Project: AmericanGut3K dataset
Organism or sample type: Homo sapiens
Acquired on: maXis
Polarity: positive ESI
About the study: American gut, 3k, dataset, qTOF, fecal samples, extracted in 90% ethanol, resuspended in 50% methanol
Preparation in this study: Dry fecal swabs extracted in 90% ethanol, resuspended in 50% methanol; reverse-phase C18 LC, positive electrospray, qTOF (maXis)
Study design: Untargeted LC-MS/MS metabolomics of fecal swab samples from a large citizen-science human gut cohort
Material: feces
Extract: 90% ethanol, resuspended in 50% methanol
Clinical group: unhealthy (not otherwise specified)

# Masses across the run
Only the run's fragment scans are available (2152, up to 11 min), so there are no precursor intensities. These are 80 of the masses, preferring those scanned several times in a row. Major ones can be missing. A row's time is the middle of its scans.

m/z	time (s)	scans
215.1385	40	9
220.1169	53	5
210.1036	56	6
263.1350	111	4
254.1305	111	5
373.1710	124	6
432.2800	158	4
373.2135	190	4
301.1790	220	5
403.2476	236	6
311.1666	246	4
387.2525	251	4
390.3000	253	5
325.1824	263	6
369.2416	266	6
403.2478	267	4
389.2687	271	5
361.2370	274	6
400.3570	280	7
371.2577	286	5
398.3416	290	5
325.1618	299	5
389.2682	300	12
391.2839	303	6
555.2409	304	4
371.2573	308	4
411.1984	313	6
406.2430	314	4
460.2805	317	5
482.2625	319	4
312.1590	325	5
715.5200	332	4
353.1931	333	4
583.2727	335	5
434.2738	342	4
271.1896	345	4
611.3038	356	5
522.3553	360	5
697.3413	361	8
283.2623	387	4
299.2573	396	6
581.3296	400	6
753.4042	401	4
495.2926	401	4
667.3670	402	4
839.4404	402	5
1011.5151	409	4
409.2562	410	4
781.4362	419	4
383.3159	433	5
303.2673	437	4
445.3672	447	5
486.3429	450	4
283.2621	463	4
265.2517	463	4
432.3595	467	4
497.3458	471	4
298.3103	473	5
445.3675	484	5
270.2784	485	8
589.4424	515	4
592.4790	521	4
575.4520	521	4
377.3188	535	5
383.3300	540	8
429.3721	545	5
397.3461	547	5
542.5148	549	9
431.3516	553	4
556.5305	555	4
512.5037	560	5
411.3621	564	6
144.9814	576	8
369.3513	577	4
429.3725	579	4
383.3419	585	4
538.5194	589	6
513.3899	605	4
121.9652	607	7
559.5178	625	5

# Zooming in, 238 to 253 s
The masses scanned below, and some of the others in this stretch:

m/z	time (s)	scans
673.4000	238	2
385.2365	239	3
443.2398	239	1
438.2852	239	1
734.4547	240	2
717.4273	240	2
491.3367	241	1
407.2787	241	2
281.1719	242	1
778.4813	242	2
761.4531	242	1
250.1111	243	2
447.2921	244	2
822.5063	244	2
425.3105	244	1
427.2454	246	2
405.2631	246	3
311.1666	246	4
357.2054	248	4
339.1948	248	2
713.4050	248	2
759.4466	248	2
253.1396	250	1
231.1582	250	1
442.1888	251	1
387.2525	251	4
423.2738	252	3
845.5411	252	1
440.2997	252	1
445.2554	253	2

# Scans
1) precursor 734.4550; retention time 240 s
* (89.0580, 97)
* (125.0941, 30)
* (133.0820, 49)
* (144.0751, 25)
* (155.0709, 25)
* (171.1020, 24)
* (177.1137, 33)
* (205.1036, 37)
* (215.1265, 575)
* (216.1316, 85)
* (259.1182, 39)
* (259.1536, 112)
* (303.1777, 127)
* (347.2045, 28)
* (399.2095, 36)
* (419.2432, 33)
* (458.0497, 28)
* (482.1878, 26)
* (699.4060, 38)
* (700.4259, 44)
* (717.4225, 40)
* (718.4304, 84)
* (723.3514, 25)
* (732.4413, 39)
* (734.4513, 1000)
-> Likely formula C33H64O16 ([M+NH4]+, ion C33H68NO16+). Estimated probability 0.90.
Ranked candidates for C33H64O16 [M+NH4]+: 19% O=C(O)CCCCCCCC(=O)OCCOCCOCCOCCOCCOCCOCCOCCOCCOCCOCCOCCO (in silico); 81% not listed

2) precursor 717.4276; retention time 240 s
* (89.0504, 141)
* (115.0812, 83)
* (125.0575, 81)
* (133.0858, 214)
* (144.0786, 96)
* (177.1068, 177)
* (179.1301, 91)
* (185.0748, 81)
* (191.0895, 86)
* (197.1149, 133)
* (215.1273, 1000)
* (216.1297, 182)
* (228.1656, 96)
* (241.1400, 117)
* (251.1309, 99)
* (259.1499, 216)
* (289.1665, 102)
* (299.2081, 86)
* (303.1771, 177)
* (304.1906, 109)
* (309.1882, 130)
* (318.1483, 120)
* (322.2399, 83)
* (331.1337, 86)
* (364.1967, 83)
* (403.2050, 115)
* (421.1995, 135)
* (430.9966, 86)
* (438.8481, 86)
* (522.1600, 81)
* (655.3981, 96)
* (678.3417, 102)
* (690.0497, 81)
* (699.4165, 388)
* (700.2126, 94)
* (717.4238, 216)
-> Appears at about the same time as scan 1, and together they fit one molecule, C33H64O16, as [M+NH4]+ there and [M+H]+ here. That would make the ion C33H65O16+.
Ranked candidates for C33H64O16 [M+H]+: 19% O=C(O)CCCCCCCC(=O)OCCOCCOCCOCCOCCOCCOCCOCCOCCOCCOCCOCCO (in silico); 81% not listed

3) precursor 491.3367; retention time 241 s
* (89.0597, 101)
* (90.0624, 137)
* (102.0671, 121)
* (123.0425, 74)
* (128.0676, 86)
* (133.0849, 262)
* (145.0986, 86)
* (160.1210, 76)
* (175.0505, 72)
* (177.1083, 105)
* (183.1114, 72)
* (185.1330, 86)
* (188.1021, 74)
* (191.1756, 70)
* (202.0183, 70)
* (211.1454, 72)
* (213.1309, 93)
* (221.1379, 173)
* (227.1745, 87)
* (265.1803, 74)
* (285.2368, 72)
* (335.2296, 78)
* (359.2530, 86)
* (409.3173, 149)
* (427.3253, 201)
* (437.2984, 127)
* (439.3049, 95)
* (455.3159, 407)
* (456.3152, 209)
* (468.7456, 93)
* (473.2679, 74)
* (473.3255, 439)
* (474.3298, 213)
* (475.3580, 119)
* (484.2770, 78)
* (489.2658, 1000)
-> Tentative composition C29H47O6+.

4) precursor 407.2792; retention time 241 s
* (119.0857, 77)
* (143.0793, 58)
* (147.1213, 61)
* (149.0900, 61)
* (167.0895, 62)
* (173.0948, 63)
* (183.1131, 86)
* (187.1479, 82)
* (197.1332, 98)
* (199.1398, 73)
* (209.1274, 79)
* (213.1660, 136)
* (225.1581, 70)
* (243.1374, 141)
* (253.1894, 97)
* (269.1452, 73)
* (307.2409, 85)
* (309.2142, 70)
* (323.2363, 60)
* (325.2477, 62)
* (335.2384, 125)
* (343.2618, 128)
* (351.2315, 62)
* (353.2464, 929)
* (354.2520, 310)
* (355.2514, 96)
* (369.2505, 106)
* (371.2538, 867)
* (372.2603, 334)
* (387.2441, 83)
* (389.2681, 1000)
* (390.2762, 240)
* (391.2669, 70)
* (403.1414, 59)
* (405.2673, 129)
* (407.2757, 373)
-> [M+H]+ of C24H38O5; best candidate, uncertain: 3-alpha-7-beta-12-keto, CC(CCC(=O)O)C1CCC2C3C(O)CC4CC(O)CCC4(C)C3CC(=O)C12C. Estimated probability 0.54.
Ranked candidates for C24H38O5 [M+H]+: 54% 3-alpha-7-beta-12-keto, CC(CCC(=O)O)C1CCC2C3C(O)CC4CC(O)CCC4(C)C3CC(=O)C12C; 5% 3alpha,12beta-Dihydroxy-11-oxo-5beta-cholan-24-oic Acid, CC(CCC(=O)O)C1CCC2C3CCC4CC(O)CCC4(C)C3C(=O)C(O)C12C; 4% CC(CCC(=O)O)C1CC(=O)C2C3CCC4CC(O)CCC4(C)C3CC(O)C12C; 37% not listed

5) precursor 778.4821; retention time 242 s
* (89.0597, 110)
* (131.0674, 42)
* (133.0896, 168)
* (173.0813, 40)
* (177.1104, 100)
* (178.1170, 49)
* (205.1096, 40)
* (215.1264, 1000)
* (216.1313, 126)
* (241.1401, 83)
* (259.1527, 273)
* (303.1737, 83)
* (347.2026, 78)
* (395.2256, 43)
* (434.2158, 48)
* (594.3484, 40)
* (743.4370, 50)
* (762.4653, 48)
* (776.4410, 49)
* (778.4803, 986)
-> Likely formula C35H68O17 ([M+NH4]+, ion C35H72NO17+). Estimated probability 0.91.
Ranked candidates for C35H68O17 [M+NH4]+: 22% O=C(O)CCCCCCCC(=O)OCCOCCOCCOCCOCCOCCOCCOCCOCCOCCOCCOCCOCCO (in silico); 78% not listed

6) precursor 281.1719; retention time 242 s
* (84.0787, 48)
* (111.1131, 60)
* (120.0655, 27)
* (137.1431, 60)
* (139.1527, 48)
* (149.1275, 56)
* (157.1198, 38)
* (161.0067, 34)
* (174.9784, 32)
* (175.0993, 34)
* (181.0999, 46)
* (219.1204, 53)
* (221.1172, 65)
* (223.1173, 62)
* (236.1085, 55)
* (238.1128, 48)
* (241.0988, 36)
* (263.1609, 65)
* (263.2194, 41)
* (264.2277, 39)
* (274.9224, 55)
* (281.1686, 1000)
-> Tentative composition C14H26NaO4+. This ion alone may not settle the call.

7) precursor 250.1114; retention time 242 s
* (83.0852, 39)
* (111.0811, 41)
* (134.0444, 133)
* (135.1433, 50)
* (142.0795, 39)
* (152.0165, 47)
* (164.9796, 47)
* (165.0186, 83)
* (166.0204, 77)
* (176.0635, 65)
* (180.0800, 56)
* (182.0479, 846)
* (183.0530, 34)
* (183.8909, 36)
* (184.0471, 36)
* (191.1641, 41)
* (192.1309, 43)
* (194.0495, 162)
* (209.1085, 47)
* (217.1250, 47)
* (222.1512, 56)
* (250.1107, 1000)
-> Likely formula C11H15N5S ([M+H]+, ion C11H16N5S+). This scan alone may not settle the call. Estimated probability 0.71.
Ranked candidates for C11H15N5S [M+H]+: 17% N-(3-methylbut-2-enyl)-2-methylsulfanyl-7H-purin-6-amine, CSc1nc(NCC=C(C)C)c2[nH]cnc2n1; 83% not listed

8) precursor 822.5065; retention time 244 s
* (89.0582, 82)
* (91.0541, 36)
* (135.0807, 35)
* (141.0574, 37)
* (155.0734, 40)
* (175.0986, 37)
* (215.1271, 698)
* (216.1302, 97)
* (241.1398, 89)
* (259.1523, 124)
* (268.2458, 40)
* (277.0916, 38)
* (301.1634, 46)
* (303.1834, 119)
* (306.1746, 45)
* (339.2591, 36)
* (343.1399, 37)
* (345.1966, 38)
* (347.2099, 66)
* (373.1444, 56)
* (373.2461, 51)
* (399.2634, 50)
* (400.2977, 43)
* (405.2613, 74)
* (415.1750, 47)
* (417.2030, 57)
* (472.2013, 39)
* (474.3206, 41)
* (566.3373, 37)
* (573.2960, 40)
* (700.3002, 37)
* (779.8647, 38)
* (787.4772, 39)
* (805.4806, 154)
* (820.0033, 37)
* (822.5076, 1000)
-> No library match. No formula scored well. Neutral losses: NH3 to 805.4806. Fragments with one fitting formula: 91.0541 C7H7+, 89.0582 C4H9O2+.

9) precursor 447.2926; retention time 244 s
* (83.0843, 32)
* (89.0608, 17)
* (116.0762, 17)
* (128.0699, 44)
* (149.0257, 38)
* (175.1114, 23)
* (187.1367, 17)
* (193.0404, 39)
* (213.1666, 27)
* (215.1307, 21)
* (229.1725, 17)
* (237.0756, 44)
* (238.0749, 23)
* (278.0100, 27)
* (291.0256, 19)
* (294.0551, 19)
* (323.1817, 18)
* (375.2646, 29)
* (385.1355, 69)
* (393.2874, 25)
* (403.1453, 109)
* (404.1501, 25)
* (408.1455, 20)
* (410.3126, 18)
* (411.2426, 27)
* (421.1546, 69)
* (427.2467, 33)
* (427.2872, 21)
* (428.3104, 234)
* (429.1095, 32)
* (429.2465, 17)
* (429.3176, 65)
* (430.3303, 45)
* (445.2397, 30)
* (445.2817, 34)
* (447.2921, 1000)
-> Tentative composition C21H44NaO8+. This ion alone may not settle the call.

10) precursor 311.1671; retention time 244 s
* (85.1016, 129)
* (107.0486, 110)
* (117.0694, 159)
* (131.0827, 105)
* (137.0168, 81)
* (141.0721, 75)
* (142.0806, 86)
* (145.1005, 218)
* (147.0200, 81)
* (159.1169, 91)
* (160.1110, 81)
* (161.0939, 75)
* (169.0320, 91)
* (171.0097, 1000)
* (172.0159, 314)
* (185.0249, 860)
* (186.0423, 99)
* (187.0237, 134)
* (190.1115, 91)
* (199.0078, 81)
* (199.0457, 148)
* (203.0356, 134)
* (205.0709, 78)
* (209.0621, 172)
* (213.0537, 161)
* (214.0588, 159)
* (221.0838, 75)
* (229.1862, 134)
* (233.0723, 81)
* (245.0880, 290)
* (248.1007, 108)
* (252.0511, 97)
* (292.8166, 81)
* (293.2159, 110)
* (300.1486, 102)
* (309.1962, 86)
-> Tentative composition C17H27O3S+. Estimated probability 0.70.

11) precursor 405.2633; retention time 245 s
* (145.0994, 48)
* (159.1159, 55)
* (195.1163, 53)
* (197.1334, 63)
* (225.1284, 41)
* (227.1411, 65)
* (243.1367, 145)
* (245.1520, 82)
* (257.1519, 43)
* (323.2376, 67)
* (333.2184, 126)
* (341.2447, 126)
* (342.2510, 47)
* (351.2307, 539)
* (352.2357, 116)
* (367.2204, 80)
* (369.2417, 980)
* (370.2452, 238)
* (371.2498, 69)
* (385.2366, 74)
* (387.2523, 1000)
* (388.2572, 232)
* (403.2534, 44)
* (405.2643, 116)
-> C24H36O5, [M+H]+: 3a-7,12-diketo-cholanic-acid or an isomer (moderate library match). CC(CCC(=O)O)C1CCC2C3C(=O)CC4CC(O)CCC4(C)C3CC(=O)C12C The spectrum does not separate it from CC(CCC(=O)O)C1CCC2C3C(=O)C(=O)C4CC(O)CCC4(C)C3CCC12C. Class: Steroids and steroid derivatives.

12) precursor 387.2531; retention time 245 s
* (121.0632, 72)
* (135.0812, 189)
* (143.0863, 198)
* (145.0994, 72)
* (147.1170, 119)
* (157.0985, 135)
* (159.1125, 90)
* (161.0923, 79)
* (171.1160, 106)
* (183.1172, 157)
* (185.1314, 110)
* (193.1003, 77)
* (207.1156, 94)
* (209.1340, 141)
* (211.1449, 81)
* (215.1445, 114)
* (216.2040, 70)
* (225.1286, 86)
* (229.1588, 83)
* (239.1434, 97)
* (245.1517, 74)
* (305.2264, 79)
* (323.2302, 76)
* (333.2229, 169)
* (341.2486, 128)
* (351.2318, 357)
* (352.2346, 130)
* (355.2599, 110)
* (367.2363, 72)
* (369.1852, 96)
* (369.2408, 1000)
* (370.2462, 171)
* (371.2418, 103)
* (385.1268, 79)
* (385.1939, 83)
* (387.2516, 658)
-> Appears at about the same time as scan 11, and together they fit one molecule, C24H36O5, as [M+H]+ there and [M+H-H2O]+ here. So this ion is probably C24H35O4+.

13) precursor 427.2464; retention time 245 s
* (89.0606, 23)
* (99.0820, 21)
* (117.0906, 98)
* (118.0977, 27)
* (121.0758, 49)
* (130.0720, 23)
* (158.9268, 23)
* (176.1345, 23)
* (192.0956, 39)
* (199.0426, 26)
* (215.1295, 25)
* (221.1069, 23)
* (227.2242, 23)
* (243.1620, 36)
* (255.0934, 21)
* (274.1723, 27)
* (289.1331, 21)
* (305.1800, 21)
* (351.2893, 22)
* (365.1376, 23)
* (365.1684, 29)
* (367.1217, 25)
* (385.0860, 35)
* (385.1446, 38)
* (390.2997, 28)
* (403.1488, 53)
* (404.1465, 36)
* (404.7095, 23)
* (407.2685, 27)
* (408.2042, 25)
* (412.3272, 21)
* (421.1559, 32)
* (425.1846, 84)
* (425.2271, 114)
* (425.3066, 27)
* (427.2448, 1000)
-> Elutes with scan 11, and together they fit one molecule, C24H36O5, as [M+H]+ there and [M+Na]+ here. Without that clue: Tentative composition C26H35O5+. This scan alone may not settle the call.

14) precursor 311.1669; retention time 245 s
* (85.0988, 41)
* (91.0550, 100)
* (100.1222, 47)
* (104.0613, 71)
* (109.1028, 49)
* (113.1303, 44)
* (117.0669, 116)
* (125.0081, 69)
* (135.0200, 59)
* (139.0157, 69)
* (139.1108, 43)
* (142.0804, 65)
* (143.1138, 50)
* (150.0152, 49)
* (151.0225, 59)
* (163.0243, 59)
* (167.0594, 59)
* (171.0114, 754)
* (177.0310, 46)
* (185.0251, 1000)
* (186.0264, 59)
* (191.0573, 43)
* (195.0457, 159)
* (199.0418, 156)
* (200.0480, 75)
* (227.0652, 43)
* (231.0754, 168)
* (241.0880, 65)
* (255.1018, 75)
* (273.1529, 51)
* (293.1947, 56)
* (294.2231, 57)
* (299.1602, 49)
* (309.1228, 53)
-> Tentative composition C17H27O3S+. Estimated probability 0.57.

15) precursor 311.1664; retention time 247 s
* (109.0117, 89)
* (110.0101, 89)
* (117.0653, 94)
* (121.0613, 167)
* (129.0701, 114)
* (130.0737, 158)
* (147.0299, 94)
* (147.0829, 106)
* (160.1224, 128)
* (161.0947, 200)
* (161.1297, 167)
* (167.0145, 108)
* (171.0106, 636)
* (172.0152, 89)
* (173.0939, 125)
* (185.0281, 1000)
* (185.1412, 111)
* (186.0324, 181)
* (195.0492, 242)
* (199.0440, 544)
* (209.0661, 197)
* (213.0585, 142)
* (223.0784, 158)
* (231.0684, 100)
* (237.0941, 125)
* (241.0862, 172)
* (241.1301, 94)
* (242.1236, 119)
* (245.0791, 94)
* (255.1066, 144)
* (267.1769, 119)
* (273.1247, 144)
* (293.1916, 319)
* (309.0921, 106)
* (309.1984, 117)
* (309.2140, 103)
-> Tentative composition C17H27O3S+. This scan alone may not settle the call.

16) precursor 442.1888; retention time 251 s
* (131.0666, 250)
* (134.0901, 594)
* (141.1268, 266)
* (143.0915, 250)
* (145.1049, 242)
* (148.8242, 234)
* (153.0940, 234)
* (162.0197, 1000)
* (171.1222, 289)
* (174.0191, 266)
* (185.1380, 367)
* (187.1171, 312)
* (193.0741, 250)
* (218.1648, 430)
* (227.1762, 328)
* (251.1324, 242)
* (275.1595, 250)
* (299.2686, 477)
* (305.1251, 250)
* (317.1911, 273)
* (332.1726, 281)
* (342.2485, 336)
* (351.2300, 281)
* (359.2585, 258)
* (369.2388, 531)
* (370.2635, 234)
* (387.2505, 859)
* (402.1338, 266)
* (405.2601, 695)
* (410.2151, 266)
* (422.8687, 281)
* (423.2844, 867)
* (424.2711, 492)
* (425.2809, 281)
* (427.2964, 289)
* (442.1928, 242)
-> Tentative composition C24H29ClN3O3+. Some main peaks are unassigned, so the spectrum may be mixed.

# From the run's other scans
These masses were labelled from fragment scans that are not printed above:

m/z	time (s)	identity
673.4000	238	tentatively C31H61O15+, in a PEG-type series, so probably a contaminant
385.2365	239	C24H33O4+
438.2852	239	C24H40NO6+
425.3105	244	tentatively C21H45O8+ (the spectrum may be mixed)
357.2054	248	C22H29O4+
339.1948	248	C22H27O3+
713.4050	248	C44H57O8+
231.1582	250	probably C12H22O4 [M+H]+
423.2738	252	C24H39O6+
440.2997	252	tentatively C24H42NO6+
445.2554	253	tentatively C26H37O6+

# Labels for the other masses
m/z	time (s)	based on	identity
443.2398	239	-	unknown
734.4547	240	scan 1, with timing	probably [M+NH4]+ of the molecule that gives 717.4273 (C33H64O16), in a PEG-type series, so probably a contaminant
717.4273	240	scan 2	probably C33H64O16 [M+H]+, in a PEG-type series, so probably a contaminant
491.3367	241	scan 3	tentatively C29H47O6+
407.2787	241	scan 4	tentatively 3-alpha-7-beta-12-keto, C24H38O5 [M+H]+
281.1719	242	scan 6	tentatively C14H26NaO4+
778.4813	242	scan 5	probably C35H68O17 [M+NH4]+
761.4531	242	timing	probably [M+H]+ of the molecule that gives 778.4813 (C35H68O17)
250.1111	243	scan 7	probably C11H15N5S [M+H]+
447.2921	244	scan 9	tentatively C21H44NaO8+
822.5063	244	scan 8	unknown
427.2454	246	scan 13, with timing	tentatively C26H35O5+, though it may just be [M+Na]+ of the molecule that gives 405.2631 (tentatively 3a-7,12-diketo-cholanic-acid or an isomer)
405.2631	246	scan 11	tentatively 3a-7,12-diketo-cholanic-acid or an isomer, C24H36O5 [M+H]+
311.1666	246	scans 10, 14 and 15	tentatively C17H27O3S+
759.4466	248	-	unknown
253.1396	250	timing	probably [M+Na]+ of the molecule that gives 231.1582 (C12H22O4)
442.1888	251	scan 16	tentatively C24H29ClN3O3+ (the spectrum may be mixed)
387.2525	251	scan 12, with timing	probably [M+H-H2O]+ of the molecule that gives 405.2631 (tentatively 3a-7,12-diketo-cholanic-acid or an isomer)
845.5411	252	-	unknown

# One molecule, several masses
- At 240 s, 2 masses probably come from one molecule, C33H64O16, in a PEG-type series, so probably a contaminant: 717.4273 [M+H]+ and 734.4547 [M+NH4]+.
- At 242 s, 2 masses probably come from one molecule, C35H68O17: 778.4813 [M+NH4]+ and 761.4531 [M+H]+.
- At 246 s, 2 masses probably come from one molecule, tentatively 3a-7,12-diketo-cholanic-acid or an isomer (C24H36O5): 405.2631 [M+H]+ and 387.2525 [M+H-H2O]+.
- At 250 s, 2 masses probably come from one molecule, C12H22O4: 231.1582 [M+H]+ and 253.1396 [M+Na]+.